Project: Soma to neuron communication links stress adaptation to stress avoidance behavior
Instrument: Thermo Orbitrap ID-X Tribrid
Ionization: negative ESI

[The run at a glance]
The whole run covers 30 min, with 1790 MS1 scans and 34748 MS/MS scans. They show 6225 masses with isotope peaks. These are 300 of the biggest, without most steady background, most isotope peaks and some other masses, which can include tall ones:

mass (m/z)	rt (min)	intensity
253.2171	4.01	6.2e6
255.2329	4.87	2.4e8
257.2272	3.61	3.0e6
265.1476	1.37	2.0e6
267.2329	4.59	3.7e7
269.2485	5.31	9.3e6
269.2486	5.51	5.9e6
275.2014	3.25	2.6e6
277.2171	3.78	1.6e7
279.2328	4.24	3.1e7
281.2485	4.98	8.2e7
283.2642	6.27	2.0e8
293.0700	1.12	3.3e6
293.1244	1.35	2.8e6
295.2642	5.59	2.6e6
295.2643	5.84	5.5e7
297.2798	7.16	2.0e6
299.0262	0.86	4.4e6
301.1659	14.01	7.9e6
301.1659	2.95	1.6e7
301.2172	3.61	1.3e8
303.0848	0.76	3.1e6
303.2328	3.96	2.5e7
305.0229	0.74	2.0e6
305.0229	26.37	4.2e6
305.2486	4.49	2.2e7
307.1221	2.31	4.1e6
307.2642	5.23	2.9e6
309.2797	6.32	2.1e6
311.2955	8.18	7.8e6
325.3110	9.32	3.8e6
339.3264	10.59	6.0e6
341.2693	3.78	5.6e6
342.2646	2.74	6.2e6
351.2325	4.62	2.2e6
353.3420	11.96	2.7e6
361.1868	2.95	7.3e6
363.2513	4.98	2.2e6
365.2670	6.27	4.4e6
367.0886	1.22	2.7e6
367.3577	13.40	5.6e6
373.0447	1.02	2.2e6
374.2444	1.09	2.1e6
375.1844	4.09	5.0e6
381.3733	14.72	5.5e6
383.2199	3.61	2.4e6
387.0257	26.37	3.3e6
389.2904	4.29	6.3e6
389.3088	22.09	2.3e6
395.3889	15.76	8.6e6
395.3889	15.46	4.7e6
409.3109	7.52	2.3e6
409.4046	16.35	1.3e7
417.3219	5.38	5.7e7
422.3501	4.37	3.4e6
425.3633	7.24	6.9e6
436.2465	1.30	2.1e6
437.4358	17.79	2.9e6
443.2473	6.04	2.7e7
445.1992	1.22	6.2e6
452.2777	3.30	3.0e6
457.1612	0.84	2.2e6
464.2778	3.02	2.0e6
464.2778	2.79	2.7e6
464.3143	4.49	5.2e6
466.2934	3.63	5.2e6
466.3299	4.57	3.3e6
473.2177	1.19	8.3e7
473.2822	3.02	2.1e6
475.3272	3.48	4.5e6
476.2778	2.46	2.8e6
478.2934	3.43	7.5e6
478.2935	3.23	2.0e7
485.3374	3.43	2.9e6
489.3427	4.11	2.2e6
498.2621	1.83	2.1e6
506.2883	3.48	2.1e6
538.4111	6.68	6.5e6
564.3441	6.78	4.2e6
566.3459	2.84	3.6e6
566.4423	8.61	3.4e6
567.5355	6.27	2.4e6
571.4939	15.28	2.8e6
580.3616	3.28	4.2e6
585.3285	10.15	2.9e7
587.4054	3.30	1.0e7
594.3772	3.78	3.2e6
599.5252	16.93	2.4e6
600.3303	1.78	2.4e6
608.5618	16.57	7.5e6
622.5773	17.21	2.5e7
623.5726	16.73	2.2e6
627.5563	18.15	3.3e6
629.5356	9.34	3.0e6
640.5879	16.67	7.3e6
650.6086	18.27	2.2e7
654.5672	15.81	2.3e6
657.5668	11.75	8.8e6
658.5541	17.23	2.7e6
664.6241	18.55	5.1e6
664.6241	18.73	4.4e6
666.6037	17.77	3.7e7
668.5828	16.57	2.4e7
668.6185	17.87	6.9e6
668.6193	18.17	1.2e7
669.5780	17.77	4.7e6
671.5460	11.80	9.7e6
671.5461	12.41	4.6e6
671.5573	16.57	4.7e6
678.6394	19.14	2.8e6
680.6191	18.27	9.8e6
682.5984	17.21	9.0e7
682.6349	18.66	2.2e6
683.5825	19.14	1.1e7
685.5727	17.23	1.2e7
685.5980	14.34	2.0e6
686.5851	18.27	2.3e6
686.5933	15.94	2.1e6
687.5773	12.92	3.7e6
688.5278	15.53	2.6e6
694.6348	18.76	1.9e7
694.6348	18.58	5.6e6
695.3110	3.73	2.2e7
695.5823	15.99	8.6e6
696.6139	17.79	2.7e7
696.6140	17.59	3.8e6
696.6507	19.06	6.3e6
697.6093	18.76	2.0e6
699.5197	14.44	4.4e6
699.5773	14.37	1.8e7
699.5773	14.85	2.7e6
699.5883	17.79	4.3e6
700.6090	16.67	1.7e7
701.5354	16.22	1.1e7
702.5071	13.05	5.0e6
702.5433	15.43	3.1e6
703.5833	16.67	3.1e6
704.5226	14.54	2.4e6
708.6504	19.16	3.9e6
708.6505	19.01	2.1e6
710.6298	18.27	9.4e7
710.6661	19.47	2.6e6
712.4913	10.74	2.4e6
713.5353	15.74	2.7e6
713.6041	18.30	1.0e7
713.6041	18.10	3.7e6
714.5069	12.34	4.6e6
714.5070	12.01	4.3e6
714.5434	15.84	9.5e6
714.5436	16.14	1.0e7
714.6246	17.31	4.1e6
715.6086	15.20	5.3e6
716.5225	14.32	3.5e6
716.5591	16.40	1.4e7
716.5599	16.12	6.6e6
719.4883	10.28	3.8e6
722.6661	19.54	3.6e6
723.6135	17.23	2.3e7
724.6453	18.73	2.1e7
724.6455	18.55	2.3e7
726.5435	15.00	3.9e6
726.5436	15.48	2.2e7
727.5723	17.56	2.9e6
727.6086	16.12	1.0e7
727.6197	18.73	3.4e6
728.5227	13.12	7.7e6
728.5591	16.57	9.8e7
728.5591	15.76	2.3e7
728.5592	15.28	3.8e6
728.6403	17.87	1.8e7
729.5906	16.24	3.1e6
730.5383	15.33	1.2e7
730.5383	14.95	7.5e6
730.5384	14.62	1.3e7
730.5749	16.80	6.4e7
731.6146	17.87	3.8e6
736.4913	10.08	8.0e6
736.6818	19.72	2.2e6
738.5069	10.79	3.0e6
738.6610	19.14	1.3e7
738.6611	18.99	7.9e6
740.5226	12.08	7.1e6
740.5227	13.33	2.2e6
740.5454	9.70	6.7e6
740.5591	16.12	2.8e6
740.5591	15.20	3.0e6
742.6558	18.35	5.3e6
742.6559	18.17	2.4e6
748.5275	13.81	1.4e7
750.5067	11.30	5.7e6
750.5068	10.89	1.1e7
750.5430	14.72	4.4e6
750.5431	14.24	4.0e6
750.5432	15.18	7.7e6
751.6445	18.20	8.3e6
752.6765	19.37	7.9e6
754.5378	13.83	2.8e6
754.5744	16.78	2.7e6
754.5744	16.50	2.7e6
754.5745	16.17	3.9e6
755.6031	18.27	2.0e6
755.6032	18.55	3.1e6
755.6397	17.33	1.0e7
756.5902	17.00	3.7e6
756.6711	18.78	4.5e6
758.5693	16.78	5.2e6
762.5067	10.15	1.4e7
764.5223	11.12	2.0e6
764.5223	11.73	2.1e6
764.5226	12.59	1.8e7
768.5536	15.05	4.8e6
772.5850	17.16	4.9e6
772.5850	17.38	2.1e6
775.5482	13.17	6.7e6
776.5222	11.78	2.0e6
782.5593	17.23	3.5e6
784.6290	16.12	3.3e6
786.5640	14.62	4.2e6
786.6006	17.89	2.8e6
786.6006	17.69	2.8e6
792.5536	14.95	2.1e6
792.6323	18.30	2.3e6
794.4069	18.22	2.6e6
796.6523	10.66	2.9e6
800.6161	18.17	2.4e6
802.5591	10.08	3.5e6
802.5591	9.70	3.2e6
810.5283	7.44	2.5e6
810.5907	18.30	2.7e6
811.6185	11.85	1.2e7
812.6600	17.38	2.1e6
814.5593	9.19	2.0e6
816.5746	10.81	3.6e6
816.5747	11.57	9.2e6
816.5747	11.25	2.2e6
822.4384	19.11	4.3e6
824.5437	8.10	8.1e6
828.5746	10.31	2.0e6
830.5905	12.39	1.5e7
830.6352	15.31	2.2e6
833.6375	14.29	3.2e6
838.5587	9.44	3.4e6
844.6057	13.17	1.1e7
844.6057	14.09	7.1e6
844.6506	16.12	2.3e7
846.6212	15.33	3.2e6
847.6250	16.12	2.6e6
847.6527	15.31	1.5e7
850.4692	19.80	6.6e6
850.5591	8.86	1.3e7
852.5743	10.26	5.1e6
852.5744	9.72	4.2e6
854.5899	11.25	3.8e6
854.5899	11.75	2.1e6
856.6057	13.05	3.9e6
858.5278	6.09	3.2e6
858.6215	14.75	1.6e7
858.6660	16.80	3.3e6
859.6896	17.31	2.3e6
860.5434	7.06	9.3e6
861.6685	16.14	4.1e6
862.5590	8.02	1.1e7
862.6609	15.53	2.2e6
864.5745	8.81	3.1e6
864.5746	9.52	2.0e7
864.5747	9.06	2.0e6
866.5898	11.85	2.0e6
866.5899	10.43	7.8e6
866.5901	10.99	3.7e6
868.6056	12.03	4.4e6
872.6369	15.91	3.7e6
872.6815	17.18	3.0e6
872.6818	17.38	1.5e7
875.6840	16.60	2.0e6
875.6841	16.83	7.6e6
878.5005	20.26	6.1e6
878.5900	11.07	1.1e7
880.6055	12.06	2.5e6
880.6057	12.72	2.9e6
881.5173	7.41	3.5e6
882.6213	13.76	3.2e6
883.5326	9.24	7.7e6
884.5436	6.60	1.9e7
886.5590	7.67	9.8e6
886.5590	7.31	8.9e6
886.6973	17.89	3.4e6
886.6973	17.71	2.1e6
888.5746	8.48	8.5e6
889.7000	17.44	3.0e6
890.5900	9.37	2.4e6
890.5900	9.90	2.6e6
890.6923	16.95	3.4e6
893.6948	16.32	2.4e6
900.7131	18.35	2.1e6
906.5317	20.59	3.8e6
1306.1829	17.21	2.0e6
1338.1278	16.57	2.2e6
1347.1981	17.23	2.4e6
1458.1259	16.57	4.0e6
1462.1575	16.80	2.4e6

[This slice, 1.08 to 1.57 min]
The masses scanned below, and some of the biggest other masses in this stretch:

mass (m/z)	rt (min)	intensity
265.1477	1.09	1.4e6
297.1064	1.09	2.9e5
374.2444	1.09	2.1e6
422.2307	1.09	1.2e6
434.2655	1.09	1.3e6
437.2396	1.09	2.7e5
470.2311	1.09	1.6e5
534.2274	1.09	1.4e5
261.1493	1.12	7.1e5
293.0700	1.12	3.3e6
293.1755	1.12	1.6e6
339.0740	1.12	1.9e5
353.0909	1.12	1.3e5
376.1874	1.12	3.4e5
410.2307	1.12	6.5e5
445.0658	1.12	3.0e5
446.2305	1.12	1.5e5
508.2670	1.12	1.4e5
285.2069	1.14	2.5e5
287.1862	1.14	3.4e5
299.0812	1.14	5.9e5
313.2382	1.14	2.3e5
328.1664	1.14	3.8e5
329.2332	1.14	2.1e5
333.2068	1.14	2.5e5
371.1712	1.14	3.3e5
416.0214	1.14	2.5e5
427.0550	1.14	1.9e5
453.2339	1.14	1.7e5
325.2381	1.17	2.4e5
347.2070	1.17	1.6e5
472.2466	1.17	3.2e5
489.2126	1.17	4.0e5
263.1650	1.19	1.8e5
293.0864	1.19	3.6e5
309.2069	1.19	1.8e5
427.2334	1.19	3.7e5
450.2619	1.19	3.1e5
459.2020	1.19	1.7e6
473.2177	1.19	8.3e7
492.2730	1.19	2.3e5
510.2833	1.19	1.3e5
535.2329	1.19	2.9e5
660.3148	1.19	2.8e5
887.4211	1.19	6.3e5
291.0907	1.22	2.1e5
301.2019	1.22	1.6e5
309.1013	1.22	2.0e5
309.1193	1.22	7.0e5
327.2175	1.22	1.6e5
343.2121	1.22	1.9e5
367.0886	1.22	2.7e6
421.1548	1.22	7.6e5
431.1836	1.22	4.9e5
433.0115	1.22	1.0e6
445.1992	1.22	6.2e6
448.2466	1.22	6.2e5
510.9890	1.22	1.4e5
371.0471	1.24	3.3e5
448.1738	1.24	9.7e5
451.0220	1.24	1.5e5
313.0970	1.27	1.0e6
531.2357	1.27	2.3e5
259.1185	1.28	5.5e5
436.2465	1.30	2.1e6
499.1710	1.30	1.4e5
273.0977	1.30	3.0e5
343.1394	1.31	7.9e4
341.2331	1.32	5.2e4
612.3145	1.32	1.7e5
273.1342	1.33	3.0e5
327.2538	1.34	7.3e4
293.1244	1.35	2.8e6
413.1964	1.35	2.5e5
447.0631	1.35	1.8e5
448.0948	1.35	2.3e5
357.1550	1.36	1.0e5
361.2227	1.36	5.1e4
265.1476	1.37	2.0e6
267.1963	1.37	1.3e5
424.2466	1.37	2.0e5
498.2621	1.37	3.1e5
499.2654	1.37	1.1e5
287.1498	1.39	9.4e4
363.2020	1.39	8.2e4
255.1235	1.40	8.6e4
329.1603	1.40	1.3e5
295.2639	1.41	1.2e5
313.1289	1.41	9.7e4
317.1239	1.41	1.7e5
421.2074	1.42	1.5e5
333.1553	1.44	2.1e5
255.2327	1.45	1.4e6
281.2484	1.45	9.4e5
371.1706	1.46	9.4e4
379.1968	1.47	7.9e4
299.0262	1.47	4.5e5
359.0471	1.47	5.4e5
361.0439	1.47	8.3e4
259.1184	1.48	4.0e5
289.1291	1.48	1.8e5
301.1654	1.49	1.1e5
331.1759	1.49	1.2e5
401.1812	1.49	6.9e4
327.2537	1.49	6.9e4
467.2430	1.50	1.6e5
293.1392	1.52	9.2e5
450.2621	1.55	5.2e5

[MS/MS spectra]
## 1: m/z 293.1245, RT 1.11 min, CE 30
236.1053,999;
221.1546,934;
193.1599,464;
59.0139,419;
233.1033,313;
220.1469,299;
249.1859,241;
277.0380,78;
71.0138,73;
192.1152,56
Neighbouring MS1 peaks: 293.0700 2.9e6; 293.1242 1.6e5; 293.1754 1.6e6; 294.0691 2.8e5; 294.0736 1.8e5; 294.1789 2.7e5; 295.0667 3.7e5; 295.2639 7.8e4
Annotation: Tentative composition C12H21O8-. This ion alone may not settle the call. The spectrum may be mixed.

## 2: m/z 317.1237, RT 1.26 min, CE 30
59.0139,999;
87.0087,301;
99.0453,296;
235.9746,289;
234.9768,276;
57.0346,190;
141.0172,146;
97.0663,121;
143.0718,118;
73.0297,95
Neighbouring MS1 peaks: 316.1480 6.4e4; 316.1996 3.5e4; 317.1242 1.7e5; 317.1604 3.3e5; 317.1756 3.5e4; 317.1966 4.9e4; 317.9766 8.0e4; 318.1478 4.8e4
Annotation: The ion is C14H21O8-. This ion alone may not settle the call. Estimated probability 0.96.
Peak formulas, by exact mass: m/z 143.0718 C7H11O3-; m/z 99.0453 C5H7O2-; m/z 97.0663 C6H9O-; m/z 87.0087 C3H3O3-; m/z 73.0297 C3H5O2-; m/z 59.0139 C2H3O2-; m/z 57.0346 C3H5O-

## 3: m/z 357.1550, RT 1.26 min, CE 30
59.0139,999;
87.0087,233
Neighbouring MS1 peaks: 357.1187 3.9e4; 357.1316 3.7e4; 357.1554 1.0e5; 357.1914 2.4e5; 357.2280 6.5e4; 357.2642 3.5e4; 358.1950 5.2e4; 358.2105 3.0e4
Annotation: The ion is C17H25O8-. Estimated probability 0.96.
Peak formulas, by exact mass: m/z 87.0087 C3H3O3-; m/z 59.0139 C2H3O2-

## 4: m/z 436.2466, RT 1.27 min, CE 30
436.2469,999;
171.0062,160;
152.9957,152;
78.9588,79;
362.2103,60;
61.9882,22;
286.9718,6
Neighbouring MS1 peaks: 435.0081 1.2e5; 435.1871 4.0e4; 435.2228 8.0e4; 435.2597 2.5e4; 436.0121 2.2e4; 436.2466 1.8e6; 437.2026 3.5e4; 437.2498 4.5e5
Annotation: Tentative composition C20H39NO7P-. Estimated probability 0.73.
Peak formulas, by exact mass: m/z 436.2469 precursor; m/z 362.2103 C17H33NO5P- loss of C3H6O2; m/z 171.0062 C3H8O6P-; m/z 152.9957 C3H6O5P-; m/z 78.9588 O3P-

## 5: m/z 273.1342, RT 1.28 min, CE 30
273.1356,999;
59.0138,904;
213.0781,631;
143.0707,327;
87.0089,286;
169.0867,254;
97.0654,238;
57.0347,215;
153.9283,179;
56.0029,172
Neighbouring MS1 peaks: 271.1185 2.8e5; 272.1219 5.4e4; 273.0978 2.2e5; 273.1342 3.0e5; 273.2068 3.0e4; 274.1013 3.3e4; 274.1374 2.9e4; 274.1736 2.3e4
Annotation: The ion is C13H21O6-. Estimated probability 1.00.
Peak formulas, by exact mass: m/z 273.1356 precursor; m/z 169.0867 C9H13O3-; m/z 143.0707 C7H11O3-; m/z 97.0654 C6H9O-; m/z 87.0089 C3H3O3-; m/z 59.0138 C2H3O2-; m/z 57.0347 C3H5O-

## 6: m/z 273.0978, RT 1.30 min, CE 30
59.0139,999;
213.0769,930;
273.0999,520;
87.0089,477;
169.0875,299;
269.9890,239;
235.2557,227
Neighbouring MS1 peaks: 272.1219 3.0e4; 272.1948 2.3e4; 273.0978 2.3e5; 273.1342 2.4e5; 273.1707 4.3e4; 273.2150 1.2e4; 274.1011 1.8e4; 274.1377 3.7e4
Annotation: The ion is C12H17O7-. Estimated probability 0.99.
Peak formulas, by exact mass: m/z 273.0999 precursor; m/z 213.0769 C10H13O5- loss of C2H4O2; m/z 169.0875 C9H13O3-; m/z 87.0089 C3H3O3-; m/z 59.0139 C2H3O2-

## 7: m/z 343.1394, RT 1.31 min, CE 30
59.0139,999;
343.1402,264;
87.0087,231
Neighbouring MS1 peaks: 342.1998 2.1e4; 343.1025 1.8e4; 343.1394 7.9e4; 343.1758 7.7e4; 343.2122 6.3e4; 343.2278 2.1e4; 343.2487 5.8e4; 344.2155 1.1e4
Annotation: The ion is C16H23O8-. Estimated probability 0.98.
Peak formulas, by exact mass: m/z 343.1402 precursor; m/z 87.0087 C3H3O3-; m/z 59.0139 C2H3O2-

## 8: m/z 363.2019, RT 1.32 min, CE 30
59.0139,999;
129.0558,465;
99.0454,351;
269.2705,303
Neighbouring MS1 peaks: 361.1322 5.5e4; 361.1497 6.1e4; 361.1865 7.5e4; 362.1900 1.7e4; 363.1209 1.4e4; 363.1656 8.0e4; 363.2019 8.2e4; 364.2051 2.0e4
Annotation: The ion is C17H31O8-. Estimated probability 0.97.
Peak formulas, by exact mass: m/z 129.0558 C6H9O3-; m/z 99.0454 C5H7O2-; m/z 59.0139 C2H3O2-

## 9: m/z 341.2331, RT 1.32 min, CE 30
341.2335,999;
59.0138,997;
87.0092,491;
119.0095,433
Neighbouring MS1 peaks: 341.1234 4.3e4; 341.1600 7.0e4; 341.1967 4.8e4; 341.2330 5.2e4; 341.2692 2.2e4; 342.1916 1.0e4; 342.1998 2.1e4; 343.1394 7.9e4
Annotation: The ion is C19H33O5-. Estimated probability 0.93.
Peak formulas, by exact mass: m/z 341.2335 precursor; m/z 87.0092 C3H3O3-; m/z 59.0138 C2H3O2-

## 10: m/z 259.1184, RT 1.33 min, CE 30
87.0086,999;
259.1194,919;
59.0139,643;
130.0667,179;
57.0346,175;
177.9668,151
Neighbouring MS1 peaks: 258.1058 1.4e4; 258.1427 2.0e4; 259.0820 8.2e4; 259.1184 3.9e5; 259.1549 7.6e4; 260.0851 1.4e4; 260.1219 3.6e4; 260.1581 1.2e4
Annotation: The ion is C12H19O6-. Estimated probability 0.99.
Peak formulas, by exact mass: m/z 259.1194 precursor; m/z 87.0086 C3H3O3-; m/z 59.0139 C2H3O2-; m/z 57.0346 C3H5O-

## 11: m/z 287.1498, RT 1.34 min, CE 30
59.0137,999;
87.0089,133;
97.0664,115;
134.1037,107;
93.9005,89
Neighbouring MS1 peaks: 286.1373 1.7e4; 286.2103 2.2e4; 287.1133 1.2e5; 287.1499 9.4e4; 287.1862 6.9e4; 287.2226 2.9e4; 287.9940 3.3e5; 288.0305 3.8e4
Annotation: The ion is C14H23O6-. Estimated probability 0.99.
Peak formulas, by exact mass: m/z 97.0664 C6H9O-; m/z 87.0089 C3H3O3-; m/z 59.0137 C2H3O2-

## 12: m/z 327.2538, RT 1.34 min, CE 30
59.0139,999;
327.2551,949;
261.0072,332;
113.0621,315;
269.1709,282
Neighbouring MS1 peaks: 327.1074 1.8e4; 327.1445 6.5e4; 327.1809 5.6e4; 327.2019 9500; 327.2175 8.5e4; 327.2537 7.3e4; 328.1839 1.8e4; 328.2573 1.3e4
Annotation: The ion is C19H35O4-. Estimated probability 0.94.
Peak formulas, by exact mass: m/z 327.2551 precursor; m/z 59.0139 C2H3O2-

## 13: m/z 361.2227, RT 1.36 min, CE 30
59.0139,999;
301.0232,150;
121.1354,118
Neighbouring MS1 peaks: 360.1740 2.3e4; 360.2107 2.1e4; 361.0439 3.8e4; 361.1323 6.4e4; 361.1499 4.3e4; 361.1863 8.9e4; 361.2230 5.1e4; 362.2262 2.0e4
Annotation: The ion is C18H33O7-. Estimated probability 0.96.
Peak formulas, by exact mass: m/z 59.0139 C2H3O2-

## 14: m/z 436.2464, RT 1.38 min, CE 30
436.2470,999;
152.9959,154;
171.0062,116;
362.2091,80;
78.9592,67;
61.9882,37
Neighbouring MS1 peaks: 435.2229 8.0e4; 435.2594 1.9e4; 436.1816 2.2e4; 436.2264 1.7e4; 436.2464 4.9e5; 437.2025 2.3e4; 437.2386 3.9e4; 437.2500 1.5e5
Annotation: Tentative composition C20H39NO7P-. Estimated probability 0.73.
Peak formulas, by exact mass: m/z 436.2470 precursor; m/z 362.2091 C17H33NO5P- loss of C3H6O2; m/z 171.0062 C3H8O6P-; m/z 152.9959 C3H6O5P-; m/z 78.9592 O3P-

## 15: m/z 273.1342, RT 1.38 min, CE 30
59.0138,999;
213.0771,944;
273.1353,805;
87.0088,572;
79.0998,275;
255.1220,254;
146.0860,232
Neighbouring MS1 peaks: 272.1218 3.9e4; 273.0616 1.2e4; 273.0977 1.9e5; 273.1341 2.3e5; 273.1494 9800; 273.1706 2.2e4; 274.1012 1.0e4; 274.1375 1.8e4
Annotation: The ion is C13H21O6-. Estimated probability 0.99.
Peak formulas, by exact mass: m/z 273.1353 precursor; m/z 213.0771 C10H13O5- loss of C3H8O; m/z 87.0088 C3H3O3-; m/z 59.0138 C2H3O2-

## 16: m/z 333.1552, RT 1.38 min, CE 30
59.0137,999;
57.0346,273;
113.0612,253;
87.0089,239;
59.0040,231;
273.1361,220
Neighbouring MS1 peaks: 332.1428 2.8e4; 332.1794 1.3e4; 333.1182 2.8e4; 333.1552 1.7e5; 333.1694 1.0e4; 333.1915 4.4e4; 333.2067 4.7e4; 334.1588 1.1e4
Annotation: The ion is C15H25O8-. Estimated probability 0.98.
Peak formulas, by exact mass: m/z 113.0612 C6H9O2-; m/z 87.0089 C3H3O3-; m/z 59.0137 C2H3O2-; m/z 57.0346 C3H5O-

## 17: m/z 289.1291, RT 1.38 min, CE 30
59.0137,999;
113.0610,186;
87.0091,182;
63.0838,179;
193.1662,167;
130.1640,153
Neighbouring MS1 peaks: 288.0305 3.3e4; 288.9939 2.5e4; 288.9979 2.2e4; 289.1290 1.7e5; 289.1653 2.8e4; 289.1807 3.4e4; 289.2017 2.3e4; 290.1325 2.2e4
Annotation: The ion is C13H21O7-. Estimated probability 0.98.
Peak formulas, by exact mass: m/z 113.0610 C6H9O2-; m/z 87.0091 C3H3O3-; m/z 59.0137 C2H3O2-

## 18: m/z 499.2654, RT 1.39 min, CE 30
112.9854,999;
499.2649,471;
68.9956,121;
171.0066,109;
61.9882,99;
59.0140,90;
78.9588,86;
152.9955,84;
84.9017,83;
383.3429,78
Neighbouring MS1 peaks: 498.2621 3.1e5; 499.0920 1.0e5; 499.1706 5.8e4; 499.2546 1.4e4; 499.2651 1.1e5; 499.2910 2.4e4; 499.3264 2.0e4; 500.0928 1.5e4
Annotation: Tentative composition C25H41NO7P-. What was isolated is the M+1 isotope of that ion. The spectrum may be mixed.

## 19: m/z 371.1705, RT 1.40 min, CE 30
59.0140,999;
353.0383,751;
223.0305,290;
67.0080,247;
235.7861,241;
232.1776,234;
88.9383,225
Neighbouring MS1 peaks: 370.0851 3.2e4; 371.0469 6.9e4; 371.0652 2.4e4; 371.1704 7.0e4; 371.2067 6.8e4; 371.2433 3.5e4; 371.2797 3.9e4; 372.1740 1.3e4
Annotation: Tentative composition C18H27O8-. A better scan would help confirm this. Much of the strong signal is not assigned to this ion. The spectrum may be mixed.

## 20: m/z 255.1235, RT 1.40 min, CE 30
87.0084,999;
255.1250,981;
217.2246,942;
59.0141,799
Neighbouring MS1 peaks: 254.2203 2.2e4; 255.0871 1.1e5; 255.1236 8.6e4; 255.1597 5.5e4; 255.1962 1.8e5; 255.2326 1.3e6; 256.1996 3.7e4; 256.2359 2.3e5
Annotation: The ion is C13H19O5-. Estimated probability 1.00.
Peak formulas, by exact mass: m/z 255.1250 precursor; m/z 87.0084 C3H3O3-; m/z 59.0141 C2H3O2-

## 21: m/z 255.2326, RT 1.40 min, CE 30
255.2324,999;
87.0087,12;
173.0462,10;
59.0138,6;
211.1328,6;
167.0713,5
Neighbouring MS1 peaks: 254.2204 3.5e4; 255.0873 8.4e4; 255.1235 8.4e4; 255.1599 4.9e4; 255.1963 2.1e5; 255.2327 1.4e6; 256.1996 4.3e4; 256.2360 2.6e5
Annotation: Likely formula C16H32O2 ([M-H]-, ion C16H31O2-).

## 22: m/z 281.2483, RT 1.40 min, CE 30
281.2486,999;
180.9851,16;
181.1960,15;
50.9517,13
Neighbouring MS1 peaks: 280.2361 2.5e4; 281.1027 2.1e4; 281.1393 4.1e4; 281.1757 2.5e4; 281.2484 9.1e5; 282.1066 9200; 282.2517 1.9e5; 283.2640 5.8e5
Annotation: Tentative composition C18H33O2-.

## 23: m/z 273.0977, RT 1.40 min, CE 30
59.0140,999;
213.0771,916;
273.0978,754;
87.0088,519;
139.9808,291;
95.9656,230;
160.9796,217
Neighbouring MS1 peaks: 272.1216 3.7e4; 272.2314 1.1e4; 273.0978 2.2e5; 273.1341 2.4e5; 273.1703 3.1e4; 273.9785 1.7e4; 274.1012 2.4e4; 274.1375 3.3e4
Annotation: The ion is C12H17O7-. Estimated probability 0.99.
Peak formulas, by exact mass: m/z 273.0978 precursor; m/z 213.0771 C10H13O5- loss of C2H4O2; m/z 87.0088 C3H3O3-; m/z 59.0140 C2H3O2-

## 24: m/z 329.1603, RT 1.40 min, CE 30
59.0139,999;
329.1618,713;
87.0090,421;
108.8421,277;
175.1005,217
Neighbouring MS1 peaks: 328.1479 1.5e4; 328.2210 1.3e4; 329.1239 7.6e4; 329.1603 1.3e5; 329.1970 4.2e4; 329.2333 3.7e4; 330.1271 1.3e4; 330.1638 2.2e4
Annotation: Tentative composition C16H25O7-. Estimated probability 0.89. The spectrum may be mixed.
Peak formulas, by exact mass: m/z 329.1618 precursor; m/z 87.0090 C3H3O3-; m/z 59.0139 C2H3O2-

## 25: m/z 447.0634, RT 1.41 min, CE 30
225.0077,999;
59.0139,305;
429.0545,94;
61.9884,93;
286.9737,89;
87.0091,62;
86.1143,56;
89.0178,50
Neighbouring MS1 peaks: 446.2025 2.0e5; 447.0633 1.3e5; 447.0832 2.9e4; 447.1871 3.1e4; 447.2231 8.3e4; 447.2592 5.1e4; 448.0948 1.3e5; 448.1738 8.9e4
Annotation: Unknown. The spectrum may be mixed.

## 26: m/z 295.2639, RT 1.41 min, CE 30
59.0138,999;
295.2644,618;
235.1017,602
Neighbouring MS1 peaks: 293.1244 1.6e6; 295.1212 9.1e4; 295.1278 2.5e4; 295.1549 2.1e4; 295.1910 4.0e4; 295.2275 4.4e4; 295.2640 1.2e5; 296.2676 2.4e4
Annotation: Tentative composition C19H35O2-. A better scan would help confirm this. Estimated probability 0.78. The spectrum may be mixed.
Peak formulas, by exact mass: m/z 295.2644 precursor; m/z 59.0138 C2H3O2-

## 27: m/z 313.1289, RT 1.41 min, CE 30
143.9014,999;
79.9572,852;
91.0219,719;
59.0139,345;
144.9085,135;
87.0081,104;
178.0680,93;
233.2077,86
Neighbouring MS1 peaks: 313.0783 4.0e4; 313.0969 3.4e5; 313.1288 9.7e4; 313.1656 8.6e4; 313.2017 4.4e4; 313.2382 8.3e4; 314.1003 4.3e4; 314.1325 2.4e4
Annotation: The ion is C15H21O7-. This ion alone may not settle the call. Much of the strong signal is not assigned to this ion. The spectrum may be mixed.

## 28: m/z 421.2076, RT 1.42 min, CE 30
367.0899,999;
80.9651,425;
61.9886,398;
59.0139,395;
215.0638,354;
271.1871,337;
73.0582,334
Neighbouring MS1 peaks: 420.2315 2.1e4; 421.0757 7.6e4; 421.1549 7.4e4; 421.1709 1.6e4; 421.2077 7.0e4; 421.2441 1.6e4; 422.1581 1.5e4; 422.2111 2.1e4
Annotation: Tentative composition C19H33O10-. A better scan would help confirm this. Much of the strong signal is not assigned to this ion. The spectrum may be mixed.

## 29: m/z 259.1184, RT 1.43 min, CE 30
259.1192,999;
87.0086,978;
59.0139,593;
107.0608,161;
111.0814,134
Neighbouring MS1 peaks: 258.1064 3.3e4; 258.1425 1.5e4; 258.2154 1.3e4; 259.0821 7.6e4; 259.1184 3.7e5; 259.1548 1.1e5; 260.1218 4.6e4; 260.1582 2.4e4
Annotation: The ion is C12H19O6-. Estimated probability 0.97.
Peak formulas, by exact mass: m/z 259.1192 precursor; m/z 111.0814 C7H11O-; m/z 87.0086 C3H3O3-; m/z 59.0139 C2H3O2-
Possible structures for C12H20O6 [M-H]- (probability): 17% 8-[(2S,4S)-2,4-dihydroxy-3-oxooxolan-2-yl]octanoic acid, O=C(O)CCCCCCCC1(O)OCC(O)C1=O; 3% 2-heptan-3-yl-1,3-dioxolane-4,5-dicarboxylic acid, CCCCC(CC)C1OC(C(=O)O)C(C(=O)O)O1; 80% not listed

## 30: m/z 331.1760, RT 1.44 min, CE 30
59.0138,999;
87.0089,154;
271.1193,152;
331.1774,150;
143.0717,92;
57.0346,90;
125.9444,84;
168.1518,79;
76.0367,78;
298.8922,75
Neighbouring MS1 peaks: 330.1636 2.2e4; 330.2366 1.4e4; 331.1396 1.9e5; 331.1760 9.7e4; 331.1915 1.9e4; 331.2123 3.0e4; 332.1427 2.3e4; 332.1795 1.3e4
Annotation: The ion is C16H27O7-. Estimated probability 0.98.
Peak formulas, by exact mass: m/z 331.1774 precursor; m/z 271.1193 C13H19O6- loss of C3H8O; m/z 143.0717 C7H11O3-; m/z 87.0089 C3H3O3-; m/z 59.0138 C2H3O2-; m/z 57.0346 C3H5O-

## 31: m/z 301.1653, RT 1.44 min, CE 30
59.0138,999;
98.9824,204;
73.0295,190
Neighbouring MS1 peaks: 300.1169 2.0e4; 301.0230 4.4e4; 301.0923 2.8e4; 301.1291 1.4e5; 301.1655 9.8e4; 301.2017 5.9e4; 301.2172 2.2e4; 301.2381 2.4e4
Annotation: The ion is C15H25O6-. Estimated probability 0.94.
Peak formulas, by exact mass: m/z 73.0295 C3H5O2-; m/z 59.0138 C2H3O2-

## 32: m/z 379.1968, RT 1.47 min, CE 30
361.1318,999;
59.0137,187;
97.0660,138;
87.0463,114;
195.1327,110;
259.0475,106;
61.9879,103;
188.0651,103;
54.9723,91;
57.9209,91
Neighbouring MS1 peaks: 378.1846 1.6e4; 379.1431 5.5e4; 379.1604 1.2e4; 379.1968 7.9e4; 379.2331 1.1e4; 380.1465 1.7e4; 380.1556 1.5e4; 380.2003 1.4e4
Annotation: Tentative composition C17H31O9-. This ion alone may not settle the call. Much of the strong signal is not assigned to this ion. The spectrum may be mixed.

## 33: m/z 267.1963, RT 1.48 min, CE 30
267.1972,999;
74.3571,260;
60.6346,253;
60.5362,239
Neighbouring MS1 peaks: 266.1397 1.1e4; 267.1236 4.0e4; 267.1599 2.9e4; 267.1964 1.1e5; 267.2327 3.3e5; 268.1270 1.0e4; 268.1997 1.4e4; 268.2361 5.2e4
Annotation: Tentative composition C16H27O3-. This ion alone may not settle the call. The spectrum may be mixed.

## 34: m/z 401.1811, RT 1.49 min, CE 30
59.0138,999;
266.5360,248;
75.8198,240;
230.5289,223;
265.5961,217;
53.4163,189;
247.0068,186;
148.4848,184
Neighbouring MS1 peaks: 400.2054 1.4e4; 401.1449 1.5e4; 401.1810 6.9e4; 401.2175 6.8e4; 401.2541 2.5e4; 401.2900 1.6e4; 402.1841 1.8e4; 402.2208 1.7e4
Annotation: The ion is C19H29O9-. A better scan would help confirm this. Much of the strong signal is not assigned to this ion. The spectrum may be mixed.

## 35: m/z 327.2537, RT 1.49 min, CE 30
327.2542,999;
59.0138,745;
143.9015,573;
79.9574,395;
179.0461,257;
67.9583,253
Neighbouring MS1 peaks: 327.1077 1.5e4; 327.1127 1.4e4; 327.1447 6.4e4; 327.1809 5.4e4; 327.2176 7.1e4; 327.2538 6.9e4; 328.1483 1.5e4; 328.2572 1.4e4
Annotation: The ion is C19H35O4-. The spectrum may be mixed.

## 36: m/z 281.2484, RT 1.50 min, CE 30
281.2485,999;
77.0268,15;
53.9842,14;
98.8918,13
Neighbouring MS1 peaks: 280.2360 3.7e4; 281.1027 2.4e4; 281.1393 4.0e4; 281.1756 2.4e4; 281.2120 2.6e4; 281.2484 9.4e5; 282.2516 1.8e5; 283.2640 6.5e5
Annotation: Tentative composition C18H33O2-. A better scan would help confirm this.

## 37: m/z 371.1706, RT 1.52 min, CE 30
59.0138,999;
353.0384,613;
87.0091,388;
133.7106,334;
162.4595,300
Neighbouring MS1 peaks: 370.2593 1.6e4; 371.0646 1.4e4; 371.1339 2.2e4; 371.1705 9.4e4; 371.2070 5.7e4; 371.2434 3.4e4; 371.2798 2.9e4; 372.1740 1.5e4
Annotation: Tentative composition C18H27O8-. A better scan would help confirm this. Estimated probability 0.86. The spectrum may be mixed.
Peak formulas, by exact mass: m/z 87.0091 C3H3O3-; m/z 59.0138 C2H3O2-

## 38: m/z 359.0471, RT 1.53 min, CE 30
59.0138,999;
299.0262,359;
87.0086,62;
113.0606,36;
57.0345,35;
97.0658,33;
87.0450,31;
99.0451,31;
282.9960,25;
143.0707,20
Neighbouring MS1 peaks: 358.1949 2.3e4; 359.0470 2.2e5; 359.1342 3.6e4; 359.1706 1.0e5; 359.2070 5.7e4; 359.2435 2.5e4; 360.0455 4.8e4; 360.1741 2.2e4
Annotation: Neutral losses: C2H4O2 to 299.0262. Ranked ion formulas (unconfirmed): C22H12ClO3- 0.34. The spectrum may be mixed.

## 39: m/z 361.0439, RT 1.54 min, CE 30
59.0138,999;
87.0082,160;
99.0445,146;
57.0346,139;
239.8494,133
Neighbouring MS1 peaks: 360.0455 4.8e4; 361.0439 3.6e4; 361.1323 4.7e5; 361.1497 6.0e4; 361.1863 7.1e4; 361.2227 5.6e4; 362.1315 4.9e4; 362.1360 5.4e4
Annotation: Ranked ion formulas (unconfirmed): C18H18BrO3- 0.16. The spectrum may be mixed.

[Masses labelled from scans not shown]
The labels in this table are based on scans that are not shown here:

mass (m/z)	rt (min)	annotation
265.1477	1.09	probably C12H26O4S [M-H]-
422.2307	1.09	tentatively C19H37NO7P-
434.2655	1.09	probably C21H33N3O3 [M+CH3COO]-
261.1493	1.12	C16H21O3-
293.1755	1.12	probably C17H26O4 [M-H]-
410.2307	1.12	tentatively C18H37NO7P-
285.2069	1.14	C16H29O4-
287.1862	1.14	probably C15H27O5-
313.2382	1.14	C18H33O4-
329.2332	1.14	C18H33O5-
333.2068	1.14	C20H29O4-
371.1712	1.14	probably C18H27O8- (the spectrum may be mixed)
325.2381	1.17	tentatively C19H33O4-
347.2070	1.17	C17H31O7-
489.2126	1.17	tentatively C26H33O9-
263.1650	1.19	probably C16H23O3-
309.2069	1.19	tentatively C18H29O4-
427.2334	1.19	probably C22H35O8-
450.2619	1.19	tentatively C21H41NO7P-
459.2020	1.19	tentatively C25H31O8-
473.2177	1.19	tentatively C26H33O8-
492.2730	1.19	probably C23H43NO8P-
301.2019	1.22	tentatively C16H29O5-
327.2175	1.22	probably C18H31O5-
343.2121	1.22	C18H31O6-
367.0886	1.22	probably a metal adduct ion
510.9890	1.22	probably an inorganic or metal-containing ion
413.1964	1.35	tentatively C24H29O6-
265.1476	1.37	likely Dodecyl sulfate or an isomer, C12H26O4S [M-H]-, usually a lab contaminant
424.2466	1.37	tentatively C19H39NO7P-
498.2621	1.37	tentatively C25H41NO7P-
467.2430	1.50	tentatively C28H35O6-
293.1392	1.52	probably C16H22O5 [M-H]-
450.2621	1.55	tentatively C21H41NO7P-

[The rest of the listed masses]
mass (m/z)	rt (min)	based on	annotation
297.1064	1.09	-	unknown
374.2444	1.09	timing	probably [M-H]- of the molecule that gives 434.2655 (C21H33N3O3)
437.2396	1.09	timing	probably [M+NO3]- of the molecule that gives 434.2655 (C21H33N3O3)
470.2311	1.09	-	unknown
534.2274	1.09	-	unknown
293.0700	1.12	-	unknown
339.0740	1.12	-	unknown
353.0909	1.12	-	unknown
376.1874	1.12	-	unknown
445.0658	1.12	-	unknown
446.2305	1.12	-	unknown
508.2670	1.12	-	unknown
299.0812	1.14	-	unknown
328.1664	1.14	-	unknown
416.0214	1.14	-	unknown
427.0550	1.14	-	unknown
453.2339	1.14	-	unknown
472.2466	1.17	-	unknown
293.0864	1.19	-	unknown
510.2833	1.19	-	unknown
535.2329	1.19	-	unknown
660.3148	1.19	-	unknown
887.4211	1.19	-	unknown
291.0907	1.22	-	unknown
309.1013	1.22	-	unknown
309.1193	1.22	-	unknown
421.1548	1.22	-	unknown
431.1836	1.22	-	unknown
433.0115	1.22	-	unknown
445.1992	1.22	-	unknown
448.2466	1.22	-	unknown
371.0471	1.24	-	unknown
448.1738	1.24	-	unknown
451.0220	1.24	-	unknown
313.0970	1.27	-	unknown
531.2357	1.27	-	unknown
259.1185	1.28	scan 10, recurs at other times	C12H19O6- (perhaps background, or a peak's tail)
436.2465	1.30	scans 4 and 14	tentatively C20H39NO7P-
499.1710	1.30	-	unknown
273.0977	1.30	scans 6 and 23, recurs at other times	C12H17O7- (perhaps background, or a peak's tail)
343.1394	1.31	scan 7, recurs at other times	C16H23O8- (perhaps background, or a peak's tail)
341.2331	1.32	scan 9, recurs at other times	C19H33O5- (perhaps background, or a peak's tail)
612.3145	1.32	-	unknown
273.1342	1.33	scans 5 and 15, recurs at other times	C13H21O6- (perhaps background, or a peak's tail)
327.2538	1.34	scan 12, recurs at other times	C19H35O4- (perhaps background, or a peak's tail)
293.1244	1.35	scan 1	tentatively C12H21O8- (the spectrum may be mixed)
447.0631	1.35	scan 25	unknown
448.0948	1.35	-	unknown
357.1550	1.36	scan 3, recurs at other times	C17H25O8- (perhaps background, or a peak's tail)
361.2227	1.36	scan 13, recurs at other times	C18H33O7- (perhaps background, or a peak's tail)
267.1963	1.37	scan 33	tentatively C16H27O3- (the spectrum may be mixed)
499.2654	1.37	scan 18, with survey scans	probably an isotope peak of 498.2621
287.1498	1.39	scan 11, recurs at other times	C14H23O6- (perhaps background, or a peak's tail)
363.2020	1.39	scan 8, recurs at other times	C17H31O8- (perhaps background, or a peak's tail)
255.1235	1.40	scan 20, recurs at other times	C13H19O5- (perhaps background, or a peak's tail)
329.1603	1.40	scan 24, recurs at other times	tentatively C16H25O7- (the spectrum may be mixed) (perhaps background, or a peak's tail)
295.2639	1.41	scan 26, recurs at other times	tentatively C19H35O2- (the spectrum may be mixed) (perhaps background, or a peak's tail)
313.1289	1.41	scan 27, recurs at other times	probably C15H21O7- (the spectrum may be mixed) (perhaps background, or a peak's tail)
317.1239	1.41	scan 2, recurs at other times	probably C14H21O8- (perhaps background, or a peak's tail)
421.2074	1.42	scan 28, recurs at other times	tentatively C19H33O10- (the spectrum may be mixed) (perhaps background, or a peak's tail)
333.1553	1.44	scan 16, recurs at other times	C15H25O8- (perhaps background, or a peak's tail)
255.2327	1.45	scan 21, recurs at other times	probably C16H32O2 [M-H]- (perhaps background, or a peak's tail)
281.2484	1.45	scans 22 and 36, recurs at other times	tentatively C18H33O2- (perhaps background, or a peak's tail)
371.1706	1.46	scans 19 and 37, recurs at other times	tentatively C18H27O8- (the spectrum may be mixed) (perhaps background, or a peak's tail)
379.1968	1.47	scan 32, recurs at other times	tentatively C17H31O9- (the spectrum may be mixed) (perhaps background, or a peak's tail)
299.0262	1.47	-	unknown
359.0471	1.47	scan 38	unknown
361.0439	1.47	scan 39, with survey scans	probably an isotope peak of 359.0471
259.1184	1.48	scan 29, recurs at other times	C12H19O6- (perhaps background, or a peak's tail)
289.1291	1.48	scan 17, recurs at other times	C13H21O7- (perhaps background, or a peak's tail)
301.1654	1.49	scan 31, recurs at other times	C15H25O6- (perhaps background, or a peak's tail)
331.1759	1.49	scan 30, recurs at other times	C16H27O7- (perhaps background, or a peak's tail)
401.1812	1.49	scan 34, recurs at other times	probably C19H29O9- (the spectrum may be mixed) (perhaps background, or a peak's tail)
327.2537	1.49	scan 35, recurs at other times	probably C19H35O4- (the spectrum may be mixed) (perhaps background, or a peak's tail)

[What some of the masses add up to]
- At 1.09 min, 3 masses probably come from one molecule, C21H33N3O3: 434.2655 [M+CH3COO]-, 374.2444 [M-H]- and 437.2396 [M+NO3]-.